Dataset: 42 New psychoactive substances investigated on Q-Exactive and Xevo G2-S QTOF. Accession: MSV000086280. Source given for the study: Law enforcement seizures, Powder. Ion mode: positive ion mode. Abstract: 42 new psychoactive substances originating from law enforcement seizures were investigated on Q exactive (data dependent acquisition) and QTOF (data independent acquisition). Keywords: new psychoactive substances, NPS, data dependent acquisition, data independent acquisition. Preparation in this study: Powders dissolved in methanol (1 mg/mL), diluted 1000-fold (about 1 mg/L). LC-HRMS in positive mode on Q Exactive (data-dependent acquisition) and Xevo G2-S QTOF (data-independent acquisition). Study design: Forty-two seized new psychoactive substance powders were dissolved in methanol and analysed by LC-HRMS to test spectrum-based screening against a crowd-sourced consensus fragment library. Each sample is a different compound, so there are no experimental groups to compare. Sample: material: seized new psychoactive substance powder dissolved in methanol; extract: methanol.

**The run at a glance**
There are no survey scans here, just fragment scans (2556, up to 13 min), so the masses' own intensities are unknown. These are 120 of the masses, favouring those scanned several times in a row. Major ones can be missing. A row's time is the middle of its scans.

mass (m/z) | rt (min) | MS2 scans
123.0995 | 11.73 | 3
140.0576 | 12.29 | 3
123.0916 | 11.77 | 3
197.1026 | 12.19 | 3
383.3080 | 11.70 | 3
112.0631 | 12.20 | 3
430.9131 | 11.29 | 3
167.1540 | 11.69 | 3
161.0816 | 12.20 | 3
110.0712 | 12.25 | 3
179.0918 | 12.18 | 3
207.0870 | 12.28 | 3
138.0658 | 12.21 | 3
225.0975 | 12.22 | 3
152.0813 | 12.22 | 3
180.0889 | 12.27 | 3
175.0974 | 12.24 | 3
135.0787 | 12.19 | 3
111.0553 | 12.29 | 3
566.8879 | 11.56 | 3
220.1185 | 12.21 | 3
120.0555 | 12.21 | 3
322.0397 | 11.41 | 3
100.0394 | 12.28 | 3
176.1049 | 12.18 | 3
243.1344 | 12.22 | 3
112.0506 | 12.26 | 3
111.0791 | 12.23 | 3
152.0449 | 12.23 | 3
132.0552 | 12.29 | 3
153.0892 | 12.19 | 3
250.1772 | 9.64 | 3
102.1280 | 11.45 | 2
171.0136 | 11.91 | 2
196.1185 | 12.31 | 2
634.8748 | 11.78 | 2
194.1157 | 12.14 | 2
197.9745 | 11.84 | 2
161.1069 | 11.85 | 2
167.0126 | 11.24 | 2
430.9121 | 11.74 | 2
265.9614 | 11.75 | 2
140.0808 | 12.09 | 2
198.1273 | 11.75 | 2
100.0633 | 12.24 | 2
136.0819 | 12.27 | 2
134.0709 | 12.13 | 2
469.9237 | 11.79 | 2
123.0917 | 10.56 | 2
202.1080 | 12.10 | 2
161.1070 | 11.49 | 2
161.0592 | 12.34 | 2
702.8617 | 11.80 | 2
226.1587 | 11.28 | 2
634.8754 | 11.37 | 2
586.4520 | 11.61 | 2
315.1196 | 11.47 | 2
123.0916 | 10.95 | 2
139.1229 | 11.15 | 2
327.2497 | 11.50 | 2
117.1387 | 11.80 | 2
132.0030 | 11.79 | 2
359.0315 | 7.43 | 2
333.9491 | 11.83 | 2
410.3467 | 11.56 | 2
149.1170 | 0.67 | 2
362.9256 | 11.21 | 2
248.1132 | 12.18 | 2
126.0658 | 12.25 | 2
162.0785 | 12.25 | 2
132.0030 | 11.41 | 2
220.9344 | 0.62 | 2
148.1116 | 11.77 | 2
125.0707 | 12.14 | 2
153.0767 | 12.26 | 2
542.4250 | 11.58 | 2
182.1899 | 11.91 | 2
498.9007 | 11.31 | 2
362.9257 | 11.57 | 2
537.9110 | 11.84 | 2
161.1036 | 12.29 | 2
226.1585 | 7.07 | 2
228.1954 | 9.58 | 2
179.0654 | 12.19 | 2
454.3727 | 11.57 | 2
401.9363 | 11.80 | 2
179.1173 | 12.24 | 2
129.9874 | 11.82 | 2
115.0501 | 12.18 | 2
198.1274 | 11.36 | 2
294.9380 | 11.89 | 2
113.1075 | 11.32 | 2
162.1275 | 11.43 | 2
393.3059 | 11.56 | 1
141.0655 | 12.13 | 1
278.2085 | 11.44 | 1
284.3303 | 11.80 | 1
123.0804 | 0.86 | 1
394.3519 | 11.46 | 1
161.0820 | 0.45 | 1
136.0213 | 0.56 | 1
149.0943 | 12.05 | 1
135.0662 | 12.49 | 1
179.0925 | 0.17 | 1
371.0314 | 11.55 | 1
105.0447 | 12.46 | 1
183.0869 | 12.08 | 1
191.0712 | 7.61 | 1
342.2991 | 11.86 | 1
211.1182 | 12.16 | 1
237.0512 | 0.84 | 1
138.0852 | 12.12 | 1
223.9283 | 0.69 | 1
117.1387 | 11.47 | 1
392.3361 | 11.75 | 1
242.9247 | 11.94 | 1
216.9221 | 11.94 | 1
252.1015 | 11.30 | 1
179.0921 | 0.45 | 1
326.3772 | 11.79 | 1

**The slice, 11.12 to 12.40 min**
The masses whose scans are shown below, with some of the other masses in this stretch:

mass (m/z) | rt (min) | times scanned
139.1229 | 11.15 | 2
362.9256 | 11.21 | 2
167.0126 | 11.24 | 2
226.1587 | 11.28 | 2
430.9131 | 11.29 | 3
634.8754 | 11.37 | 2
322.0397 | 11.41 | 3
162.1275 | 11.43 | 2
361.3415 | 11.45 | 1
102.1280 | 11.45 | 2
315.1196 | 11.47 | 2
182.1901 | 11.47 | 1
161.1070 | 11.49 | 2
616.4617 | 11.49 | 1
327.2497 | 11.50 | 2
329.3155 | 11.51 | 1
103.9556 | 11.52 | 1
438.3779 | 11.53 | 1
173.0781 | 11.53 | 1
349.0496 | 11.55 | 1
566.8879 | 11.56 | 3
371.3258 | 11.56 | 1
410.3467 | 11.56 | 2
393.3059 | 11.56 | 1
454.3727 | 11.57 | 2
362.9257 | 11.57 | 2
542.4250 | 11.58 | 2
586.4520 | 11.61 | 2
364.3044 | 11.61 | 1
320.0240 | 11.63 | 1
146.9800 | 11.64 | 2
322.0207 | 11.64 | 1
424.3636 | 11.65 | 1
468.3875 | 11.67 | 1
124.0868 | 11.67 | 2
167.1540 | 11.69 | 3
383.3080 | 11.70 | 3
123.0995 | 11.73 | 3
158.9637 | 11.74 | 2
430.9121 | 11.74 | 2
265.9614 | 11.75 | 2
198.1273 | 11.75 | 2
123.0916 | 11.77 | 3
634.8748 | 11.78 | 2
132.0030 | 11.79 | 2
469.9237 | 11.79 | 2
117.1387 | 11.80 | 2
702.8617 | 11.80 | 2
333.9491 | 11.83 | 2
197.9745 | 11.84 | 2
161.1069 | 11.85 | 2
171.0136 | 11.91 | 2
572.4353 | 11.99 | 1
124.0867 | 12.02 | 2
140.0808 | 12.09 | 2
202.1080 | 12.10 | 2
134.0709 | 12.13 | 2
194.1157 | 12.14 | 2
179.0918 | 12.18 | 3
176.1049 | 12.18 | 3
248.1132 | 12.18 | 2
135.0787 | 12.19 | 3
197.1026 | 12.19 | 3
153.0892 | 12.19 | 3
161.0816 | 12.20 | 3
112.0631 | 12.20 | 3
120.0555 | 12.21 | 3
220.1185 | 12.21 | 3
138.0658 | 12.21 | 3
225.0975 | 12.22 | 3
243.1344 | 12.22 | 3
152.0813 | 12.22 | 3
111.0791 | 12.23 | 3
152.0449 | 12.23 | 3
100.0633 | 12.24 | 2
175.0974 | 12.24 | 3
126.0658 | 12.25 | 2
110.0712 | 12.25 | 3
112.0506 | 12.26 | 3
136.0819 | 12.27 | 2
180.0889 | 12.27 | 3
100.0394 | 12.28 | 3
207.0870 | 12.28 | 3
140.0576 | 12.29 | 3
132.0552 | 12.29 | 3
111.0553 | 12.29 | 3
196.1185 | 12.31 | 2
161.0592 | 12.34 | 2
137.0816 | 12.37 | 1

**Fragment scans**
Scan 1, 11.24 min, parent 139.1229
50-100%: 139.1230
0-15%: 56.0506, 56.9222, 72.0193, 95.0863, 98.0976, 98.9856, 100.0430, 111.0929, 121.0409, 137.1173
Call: Best ion formula, uncertain: C8H15N2+.

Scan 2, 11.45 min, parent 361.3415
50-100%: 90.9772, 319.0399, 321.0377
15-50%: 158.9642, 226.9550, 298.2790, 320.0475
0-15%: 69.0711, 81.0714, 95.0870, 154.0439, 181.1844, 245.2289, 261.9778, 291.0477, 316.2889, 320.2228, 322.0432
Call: Fragments with one fitting formula: 95.0870 C7H11+, 69.0711 C5H9+. Formula: undetermined. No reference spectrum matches.

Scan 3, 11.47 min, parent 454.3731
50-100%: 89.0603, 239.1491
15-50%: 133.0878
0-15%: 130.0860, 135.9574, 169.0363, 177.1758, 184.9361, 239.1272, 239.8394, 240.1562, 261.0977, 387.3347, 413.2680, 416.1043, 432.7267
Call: C23H52NO7+; most likely C23H48O7 as [M+NH4]+. No structure assigned. Estimated probability 0.76.
Peaks:
- 89.0603: C4H9O2+
- 133.0878: C6H13O3+
- 169.0363: C4H9O7+
- 239.1491: C10H23O6+

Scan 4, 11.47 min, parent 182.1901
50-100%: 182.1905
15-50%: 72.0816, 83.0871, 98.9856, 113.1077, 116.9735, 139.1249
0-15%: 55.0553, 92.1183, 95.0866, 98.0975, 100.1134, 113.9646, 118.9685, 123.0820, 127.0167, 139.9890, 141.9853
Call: Ion formula C12H24N+; adduct and structure open.

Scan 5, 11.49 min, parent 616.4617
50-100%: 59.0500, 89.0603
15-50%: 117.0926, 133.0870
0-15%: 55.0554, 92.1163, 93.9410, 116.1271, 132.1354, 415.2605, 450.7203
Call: [M+NH4]+ of C30H62O11; best candidate, uncertain: PPG (10), CC(O)COC(C)COC(C)COC(C)COC(C)COC(C)COC(C)COC(C)COC(C)COC(C)CO. Estimated probability 0.58. Class: Organooxygen compounds.
Possible structures for C30H62O11 [M+NH4]+ (probability):
- PPG (10), CC(O)COC(C)COC(C)COC(C)COC(C)COC(C)COC(C)COC(C)COC(C)COC(C)CO, p=58%
- other, p=42%
Peaks:
- 55.0554: C4H7+
- 59.0500: C3H7O+
- 89.0603: C4H9O2+
- 117.0926: C6H13O2+
- 133.0870: C6H13O3+

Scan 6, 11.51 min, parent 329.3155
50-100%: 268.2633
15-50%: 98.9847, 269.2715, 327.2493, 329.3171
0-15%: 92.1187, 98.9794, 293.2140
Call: Tentatively N,N-dimethyl-3-(tetradecanoylamino)propan-1-amine oxide, CCCCCCCCCCCCCC(=O)NCCC[N+](C)(C)[O-] or a related isomer (C19H40N2O2, [M+H]+). Estimated probability 0.54. Class: Fatty Acyls.
Peaks:
- 268.2633: C17H34NO+ loss of C2H7NO
- 329.3171: C19H41N2O2+ (precursor)

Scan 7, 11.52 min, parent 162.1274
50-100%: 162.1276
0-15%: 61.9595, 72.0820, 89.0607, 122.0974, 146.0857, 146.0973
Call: Best ion formula, uncertain: C11H16N+. This scan alone may not settle the call.

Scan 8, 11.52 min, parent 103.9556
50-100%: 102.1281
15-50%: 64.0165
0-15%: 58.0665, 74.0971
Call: Formula: undetermined. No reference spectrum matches.

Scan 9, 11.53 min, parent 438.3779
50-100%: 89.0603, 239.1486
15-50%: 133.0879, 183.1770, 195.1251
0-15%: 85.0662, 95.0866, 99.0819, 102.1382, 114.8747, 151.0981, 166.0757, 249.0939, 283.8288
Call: C23H52NO6+; most likely C23H48O6 as [M+NH4]+. No structure assigned. Estimated probability 0.85. Class: Organooxygen compounds.
Possible structures for C23H48O6 [M+NH4]+ (probability):
- 2-[2-[2-[2-(2-tridecoxyethoxy)ethoxy]ethoxy]ethoxy]ethanol, CCCCCCCCCCCCCOCCOCCOCCOCCOCCO, p=13%
- CCCCCCCCCCCC(C)OCCOCCOCCOCCOCCO (in silico), p=8%
- CCCCCCCC(CCCCC)OCCOCCOCCOCCOCCO, p=3%
- other, p=76%
Peaks:
- 85.0662: C5H9O+
- 95.0866: C7H11+
- 99.0819: C6H11O+
- 151.0981: C6H15O4+
- 195.1251: C8H19O5+
- 239.1486: C10H23O6+

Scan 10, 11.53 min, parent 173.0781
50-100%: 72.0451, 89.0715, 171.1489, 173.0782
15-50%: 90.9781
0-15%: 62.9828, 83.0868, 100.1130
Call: Best ion formula, uncertain: C6H14NaO4+. Another ion of the same compound would help confirm this. Some main peaks are unassigned, so the spectrum may be mixed.

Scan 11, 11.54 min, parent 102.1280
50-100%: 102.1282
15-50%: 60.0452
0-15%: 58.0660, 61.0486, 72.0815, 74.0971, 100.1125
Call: C6H16N+; most likely C6H15N as [M+H]+. No structure assigned.

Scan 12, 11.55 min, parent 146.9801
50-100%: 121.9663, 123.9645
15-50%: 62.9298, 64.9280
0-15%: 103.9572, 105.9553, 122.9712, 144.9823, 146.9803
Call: Likely inorganic or metal-containing ion. Estimated probability 0.80.

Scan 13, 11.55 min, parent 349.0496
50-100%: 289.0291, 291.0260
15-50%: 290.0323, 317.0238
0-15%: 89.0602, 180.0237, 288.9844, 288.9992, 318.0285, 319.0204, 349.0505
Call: Precursor loses CH4O to 317.0238, C2H4O2 to 289.0291. Formula: undetermined. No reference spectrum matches.

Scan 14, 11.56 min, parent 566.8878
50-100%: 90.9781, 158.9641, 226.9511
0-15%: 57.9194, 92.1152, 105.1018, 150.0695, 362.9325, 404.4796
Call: Likely salt cluster ion. Estimated probability 0.80.

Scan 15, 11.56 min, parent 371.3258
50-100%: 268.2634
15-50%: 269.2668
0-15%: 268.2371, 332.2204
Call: Best ion formula, uncertain: C21H43N2O3+. Estimated probability 0.77.
Peaks:
- 268.2634: C17H34NO+

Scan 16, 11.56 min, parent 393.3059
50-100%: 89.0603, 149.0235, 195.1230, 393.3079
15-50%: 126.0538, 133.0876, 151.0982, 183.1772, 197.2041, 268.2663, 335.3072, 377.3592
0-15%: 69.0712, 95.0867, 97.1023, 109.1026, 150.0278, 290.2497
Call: Best ion formula, uncertain: C21H42N2NaO3+. Estimated probability 0.55.
Possible structures for C21H42N2O3 [M+Na]+ (probability):
- Myristamidopropyl betaine, CCCCCCCCCCCCCC(=O)NCCC[N+](C)(C)CC(=O)[O-], p=18%
- other, p=82%
Peaks:
- 69.0712: C5H9+
- 95.0867: C7H11+
- 97.1023: C7H13+
- 109.1026: C8H13+
- 126.0538: C4H9NNaO2+
- 268.2663: C17H34NO+
- 290.2497: C19H32NO+
- 393.3079: C21H42N2NaO3+ (precursor)

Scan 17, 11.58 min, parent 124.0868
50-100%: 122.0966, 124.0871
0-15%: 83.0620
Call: Best ion formula, uncertain: C6H10N3+.

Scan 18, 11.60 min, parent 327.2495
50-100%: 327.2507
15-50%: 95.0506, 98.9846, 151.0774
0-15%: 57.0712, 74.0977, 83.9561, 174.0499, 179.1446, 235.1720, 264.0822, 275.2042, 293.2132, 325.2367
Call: Fragments with one fitting formula: 95.0506 C6H7O+, 74.0977 C4H12N+, 57.0712 C4H9+. Formula: undetermined. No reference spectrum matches.

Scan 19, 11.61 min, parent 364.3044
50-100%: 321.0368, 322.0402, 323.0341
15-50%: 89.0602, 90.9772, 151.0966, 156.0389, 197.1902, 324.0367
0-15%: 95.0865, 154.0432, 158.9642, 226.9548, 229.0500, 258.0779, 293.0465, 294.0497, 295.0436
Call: Best ion formula, uncertain: C19H42NO5+. This scan alone may not settle the call. Some main peaks are unassigned, so the spectrum may be mixed.

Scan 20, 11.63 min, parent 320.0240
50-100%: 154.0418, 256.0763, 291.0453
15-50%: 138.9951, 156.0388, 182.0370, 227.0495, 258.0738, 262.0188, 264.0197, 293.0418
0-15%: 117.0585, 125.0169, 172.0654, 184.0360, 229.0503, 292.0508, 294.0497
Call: C16H12Cl2NO2+; most likely C16H11Cl2NO2 as [M+H]+. No structure assigned.

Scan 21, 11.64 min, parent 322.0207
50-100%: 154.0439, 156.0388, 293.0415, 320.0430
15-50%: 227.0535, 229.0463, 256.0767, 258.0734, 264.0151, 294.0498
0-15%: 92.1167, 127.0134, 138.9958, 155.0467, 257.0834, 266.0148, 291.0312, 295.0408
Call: Best ion formula, uncertain: C16H12Cl2NO2+. What was isolated is the M+2 isotope of that ion.

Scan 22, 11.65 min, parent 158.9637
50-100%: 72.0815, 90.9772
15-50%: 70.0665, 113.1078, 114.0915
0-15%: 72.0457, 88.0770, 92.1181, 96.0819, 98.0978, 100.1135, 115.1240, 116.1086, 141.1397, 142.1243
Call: Formula: undetermined. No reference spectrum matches.

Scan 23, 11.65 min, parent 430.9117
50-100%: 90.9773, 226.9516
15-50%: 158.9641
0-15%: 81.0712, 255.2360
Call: Likely salt cluster ion. Estimated probability 0.80.

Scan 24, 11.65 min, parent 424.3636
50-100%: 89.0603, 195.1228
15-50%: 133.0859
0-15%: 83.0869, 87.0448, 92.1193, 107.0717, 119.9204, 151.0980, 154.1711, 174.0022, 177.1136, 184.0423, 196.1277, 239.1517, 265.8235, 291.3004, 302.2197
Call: Tentatively Laureth-5, CCCCCCCCCCCCOCCOCCOCCOCCOCCO or a related isomer (C22H46O6, [M+NH4]+). Estimated probability 0.60. Class: Organooxygen compounds.
Possible structures for C22H46O6 [M+NH4]+ (probability):
- Laureth-5, CCCCCCCCCCCCOCCOCCOCCOCCOCCO, p=37%
- CCCCCCCCCCC(C)OCCOCCOCCOCCOCCO, p=16%
- other, p=47%
Peaks:
- 83.0869: C6H11+
- 87.0448: C4H7O2+
- 107.0717: C4H11O3+
- 151.0980: C6H15O4+
- 195.1228: C8H19O5+
- 239.1517: C10H23O6+

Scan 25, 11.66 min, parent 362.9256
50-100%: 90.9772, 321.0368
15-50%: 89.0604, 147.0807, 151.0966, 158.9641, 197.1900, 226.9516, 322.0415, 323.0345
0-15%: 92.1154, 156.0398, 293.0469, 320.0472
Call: Likely salt cluster ion. This scan alone may not settle the call. Estimated probability 0.92.

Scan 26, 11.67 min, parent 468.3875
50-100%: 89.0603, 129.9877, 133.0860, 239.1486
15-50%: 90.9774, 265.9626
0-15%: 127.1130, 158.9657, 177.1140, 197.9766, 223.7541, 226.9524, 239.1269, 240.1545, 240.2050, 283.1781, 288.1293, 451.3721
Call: C24H54NO7+; most likely C24H50O7 as [M+NH4]+. No structure assigned. This scan alone may not settle the call. Estimated probability 0.83.
Possible structures for C24H50O7 [M+NH4]+ (probability):
- OCCCCCCCCCCCCCCOCCOCCOCCOCCOCCO (in silico), p=7%
- CCCCCCCCCCCCC(O)COCCOCCOCCOCCOCCO, p=5%
- Hexaethylene glycol monododecyl ether, CCCCCCCCCCCCOCCOCCOCCOCCOCCOCCO, p=3%
- other, p=85%
Peaks:
- 239.1486: C10H23O6+
- 283.1781: C12H27O7+

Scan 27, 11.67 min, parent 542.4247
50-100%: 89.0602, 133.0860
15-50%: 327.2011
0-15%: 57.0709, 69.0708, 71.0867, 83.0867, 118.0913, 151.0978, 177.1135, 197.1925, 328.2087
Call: C27H60NO9+; most likely C27H56O9 as [M+NH4]+. No structure assigned. Estimated probability 0.81.
Possible structures for C27H56O9 [M+NH4]+ (probability):
- CCCCCCCCCCCOCCOCCOCCOCCOCCOCCOCCOCCO, p=13%
- other, p=87%
Peaks:
- 69.0708: C5H9+
- 71.0867: C5H11+
- 83.0867: C6H11+
- 89.0602: C4H9O2+
- 133.0860: C6H13O3+
- 177.1135: C8H17O4+
- 197.1925: C13H25O+
- 327.2011: C14H31O8+

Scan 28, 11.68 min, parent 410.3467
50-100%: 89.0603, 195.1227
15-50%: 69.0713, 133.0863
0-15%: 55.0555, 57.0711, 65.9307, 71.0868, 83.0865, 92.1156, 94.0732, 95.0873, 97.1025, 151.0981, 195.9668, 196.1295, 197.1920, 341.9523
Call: C21H48NO6+; most likely C21H44O6 as [M+NH4]+. No structure assigned. Estimated probability 0.81.
Peaks:
- 55.0555: C4H7+
- 57.0711: C4H9+
- 69.0713: C5H9+
- 71.0868: C5H11+
- 83.0865: C6H11+
- 95.0873: C7H11+
- 97.1025: C7H13+
- 151.0981: C6H15O4+
- 195.1227: C8H19O5+
- 197.1920: C13H25O+

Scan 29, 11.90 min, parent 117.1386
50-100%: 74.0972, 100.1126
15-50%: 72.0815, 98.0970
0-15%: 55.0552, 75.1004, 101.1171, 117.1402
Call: C6H17N2+; most likely C6H16N2 as [M+H]+. No structure assigned. Estimated probability 0.95. Class: Organonitrogen compounds.
Possible structures for C6H16N2 [M+H]+ (probability):
- N',N'-diethylethane-1,2-diamine, CCN(CC)CCN, p=13%
- other, p=87%
Peaks:
- 55.0552: C4H7+
- 72.0815: C4H10N+ loss of C2H7N
- 74.0972: C4H12N+ loss of C2H5N
- 100.1126: C6H14N+ loss of NH3
- 117.1402: C6H17N2+ (precursor)

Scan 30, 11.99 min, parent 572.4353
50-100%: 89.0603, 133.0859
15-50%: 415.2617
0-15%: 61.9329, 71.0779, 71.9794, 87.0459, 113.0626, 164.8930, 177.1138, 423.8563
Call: C28H62NO10+; most likely C28H58O10 as [M+NH4]+. No structure assigned. Estimated probability 0.96. Class: Organooxygen compounds.
Possible structures for C28H58O10 [M+NH4]+ (probability):
- CCCCCCCCCCOCCOCCOCCOCCOCCOCCOCCOCCOCCO, p=13%
- CCCCCCC(CCC)OCCOCCOCCOCCOCCOCCOCCOCCOCCO, p=5%
- CCCCCCCCC(C)OCCOCCOCCOCCOCCOCCOCCOCCOCCO (in silico), p=4%
- other, p=78%
Peaks:
- 87.0459: C4H7O2+
- 89.0603: C4H9O2+
- 133.0859: C6H13O3+
- 177.1138: C8H17O4+

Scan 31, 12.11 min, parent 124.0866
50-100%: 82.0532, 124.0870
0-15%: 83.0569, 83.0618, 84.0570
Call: Ion formula C6H10N3+; adduct and structure open. Estimated probability 0.99.
Peaks:
- 83.0618: C4H7N2+ loss of C2H3N
- 124.0870: C6H10N3+ (precursor)

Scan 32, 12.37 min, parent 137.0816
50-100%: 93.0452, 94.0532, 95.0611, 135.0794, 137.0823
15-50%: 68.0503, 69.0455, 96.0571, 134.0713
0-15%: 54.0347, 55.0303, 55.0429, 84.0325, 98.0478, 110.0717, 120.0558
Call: Best ion formula, uncertain: C6H9N4+. Possibly formed in the source. Estimated probability 0.90.
Peaks:
- 54.0347: C3H4N+ loss of C3H5N3
- 55.0303: C2H3N2+ loss of C4H6N2
- 68.0503: C4H6N+ loss of C2H3N3
- 69.0455: C3H5N2+ loss of C3H4N2
- 93.0452: C5H5N2+ loss of CH4N2
- 95.0611: C5H7N2+ loss of CH2N2
- 110.0717: C5H8N3+ loss of HCN
- 120.0558: C6H6N3+ loss of NH3
- 137.0823: C6H9N4+ (precursor)

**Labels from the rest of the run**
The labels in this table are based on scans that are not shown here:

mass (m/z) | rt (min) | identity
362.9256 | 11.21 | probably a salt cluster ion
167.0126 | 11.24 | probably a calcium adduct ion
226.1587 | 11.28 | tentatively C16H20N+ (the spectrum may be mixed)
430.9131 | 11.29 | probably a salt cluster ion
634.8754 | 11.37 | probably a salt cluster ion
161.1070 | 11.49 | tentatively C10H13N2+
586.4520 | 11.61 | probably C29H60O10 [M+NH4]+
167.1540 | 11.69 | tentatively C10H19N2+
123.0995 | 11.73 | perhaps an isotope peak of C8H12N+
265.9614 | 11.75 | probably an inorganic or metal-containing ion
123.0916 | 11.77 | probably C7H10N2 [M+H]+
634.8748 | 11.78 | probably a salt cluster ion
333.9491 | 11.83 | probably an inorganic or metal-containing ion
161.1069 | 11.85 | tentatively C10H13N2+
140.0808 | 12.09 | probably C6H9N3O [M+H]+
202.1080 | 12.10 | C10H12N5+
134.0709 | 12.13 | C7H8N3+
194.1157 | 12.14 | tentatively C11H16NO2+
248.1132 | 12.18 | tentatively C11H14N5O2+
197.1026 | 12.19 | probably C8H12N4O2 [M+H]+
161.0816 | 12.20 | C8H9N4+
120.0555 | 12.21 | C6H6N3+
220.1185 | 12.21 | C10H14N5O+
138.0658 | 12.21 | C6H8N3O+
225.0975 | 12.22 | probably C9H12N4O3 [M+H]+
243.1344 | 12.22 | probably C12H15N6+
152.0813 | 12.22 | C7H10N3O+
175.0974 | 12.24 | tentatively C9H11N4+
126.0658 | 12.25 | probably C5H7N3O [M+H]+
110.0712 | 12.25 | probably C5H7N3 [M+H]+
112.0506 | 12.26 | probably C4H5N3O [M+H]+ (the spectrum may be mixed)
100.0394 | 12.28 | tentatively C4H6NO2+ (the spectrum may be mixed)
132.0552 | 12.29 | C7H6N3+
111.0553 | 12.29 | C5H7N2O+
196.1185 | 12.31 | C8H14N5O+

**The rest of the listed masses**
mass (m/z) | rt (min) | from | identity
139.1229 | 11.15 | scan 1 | tentatively C8H15N2+
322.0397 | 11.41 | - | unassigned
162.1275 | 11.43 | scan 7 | tentatively C11H16N+
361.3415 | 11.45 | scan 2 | unassigned
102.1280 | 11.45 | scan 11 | probably C6H15N [M+H]+
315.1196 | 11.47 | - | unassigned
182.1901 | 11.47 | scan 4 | probably C12H24N+
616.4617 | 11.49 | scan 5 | tentatively PPG (10), C30H62O11 [M+NH4]+, usually a lab contaminant
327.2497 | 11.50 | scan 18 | unassigned
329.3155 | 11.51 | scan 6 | tentatively N,N-dimethyl-3-(tetradecanoylamino)propan-1-amine oxide or an isomer, C19H40N2O2 [M+H]+, usually a lab contaminant
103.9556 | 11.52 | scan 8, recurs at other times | unassigned (perhaps background, or a peak's tail)
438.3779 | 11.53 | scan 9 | probably C23H48O6 [M+NH4]+
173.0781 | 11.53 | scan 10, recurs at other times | tentatively C6H14NaO4+ (the spectrum may be mixed) (perhaps background, or a peak's tail)
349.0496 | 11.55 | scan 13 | unassigned
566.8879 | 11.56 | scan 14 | probably a salt cluster ion
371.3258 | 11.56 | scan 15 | tentatively C21H43N2O3+
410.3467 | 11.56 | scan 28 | probably C21H44O6 [M+NH4]+
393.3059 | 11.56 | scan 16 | tentatively C21H42N2NaO3+
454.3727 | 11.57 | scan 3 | probably C23H48O7 [M+NH4]+
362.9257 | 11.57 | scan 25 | probably a salt cluster ion
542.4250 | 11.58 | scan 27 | probably C27H56O9 [M+NH4]+
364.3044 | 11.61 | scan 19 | tentatively C19H42NO5+ (the spectrum may be mixed)
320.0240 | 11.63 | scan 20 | probably C16H11Cl2NO2 [M+H]+
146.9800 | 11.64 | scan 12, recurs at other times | probably an inorganic or metal-containing ion (perhaps background, or a peak's tail)
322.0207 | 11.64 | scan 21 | perhaps an isotope peak of C16H12Cl2NO2+
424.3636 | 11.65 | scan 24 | tentatively Laureth-5 or an isomer, C22H46O6 [M+NH4]+, usually a lab contaminant
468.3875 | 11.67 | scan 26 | probably C24H50O7 [M+NH4]+
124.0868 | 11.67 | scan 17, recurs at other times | tentatively C6H10N3+ (perhaps background, or a peak's tail)
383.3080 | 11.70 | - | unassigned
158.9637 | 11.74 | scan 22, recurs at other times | unassigned (perhaps background, or a peak's tail)
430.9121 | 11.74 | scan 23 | probably a salt cluster ion
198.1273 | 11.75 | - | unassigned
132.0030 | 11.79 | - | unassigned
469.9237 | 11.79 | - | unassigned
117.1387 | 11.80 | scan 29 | probably C6H16N2 [M+H]+
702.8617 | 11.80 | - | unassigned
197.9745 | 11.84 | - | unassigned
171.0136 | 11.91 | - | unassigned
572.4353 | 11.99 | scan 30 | probably C28H58O10 [M+NH4]+
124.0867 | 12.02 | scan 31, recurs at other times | C6H10N3+ (perhaps background, or a peak's tail)
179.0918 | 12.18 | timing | probably [M+H-H2O]+ of the molecule that gives 197.1026 (C8H12N4O2)
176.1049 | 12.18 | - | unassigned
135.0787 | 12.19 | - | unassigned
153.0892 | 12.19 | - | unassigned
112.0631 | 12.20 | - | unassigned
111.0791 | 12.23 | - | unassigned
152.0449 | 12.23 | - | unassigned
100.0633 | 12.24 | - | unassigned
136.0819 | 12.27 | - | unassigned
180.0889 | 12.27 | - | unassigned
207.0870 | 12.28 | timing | probably [M+H-H2O]+ of the molecule that gives 225.0975 (C9H12N4O3)
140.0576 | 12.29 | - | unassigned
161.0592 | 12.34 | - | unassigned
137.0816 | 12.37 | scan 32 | tentatively C6H9N4+

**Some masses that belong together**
- At 12.19 min, 2 masses probably come from one molecule, C8H12N4O2: 197.1026 [M+H]+ and 179.0918 [M+H-H2O]+.
- At 12.22 min, 2 masses probably come from one molecule, C9H12N4O3: 225.0975 [M+H]+ and 207.0870 [M+H-H2O]+.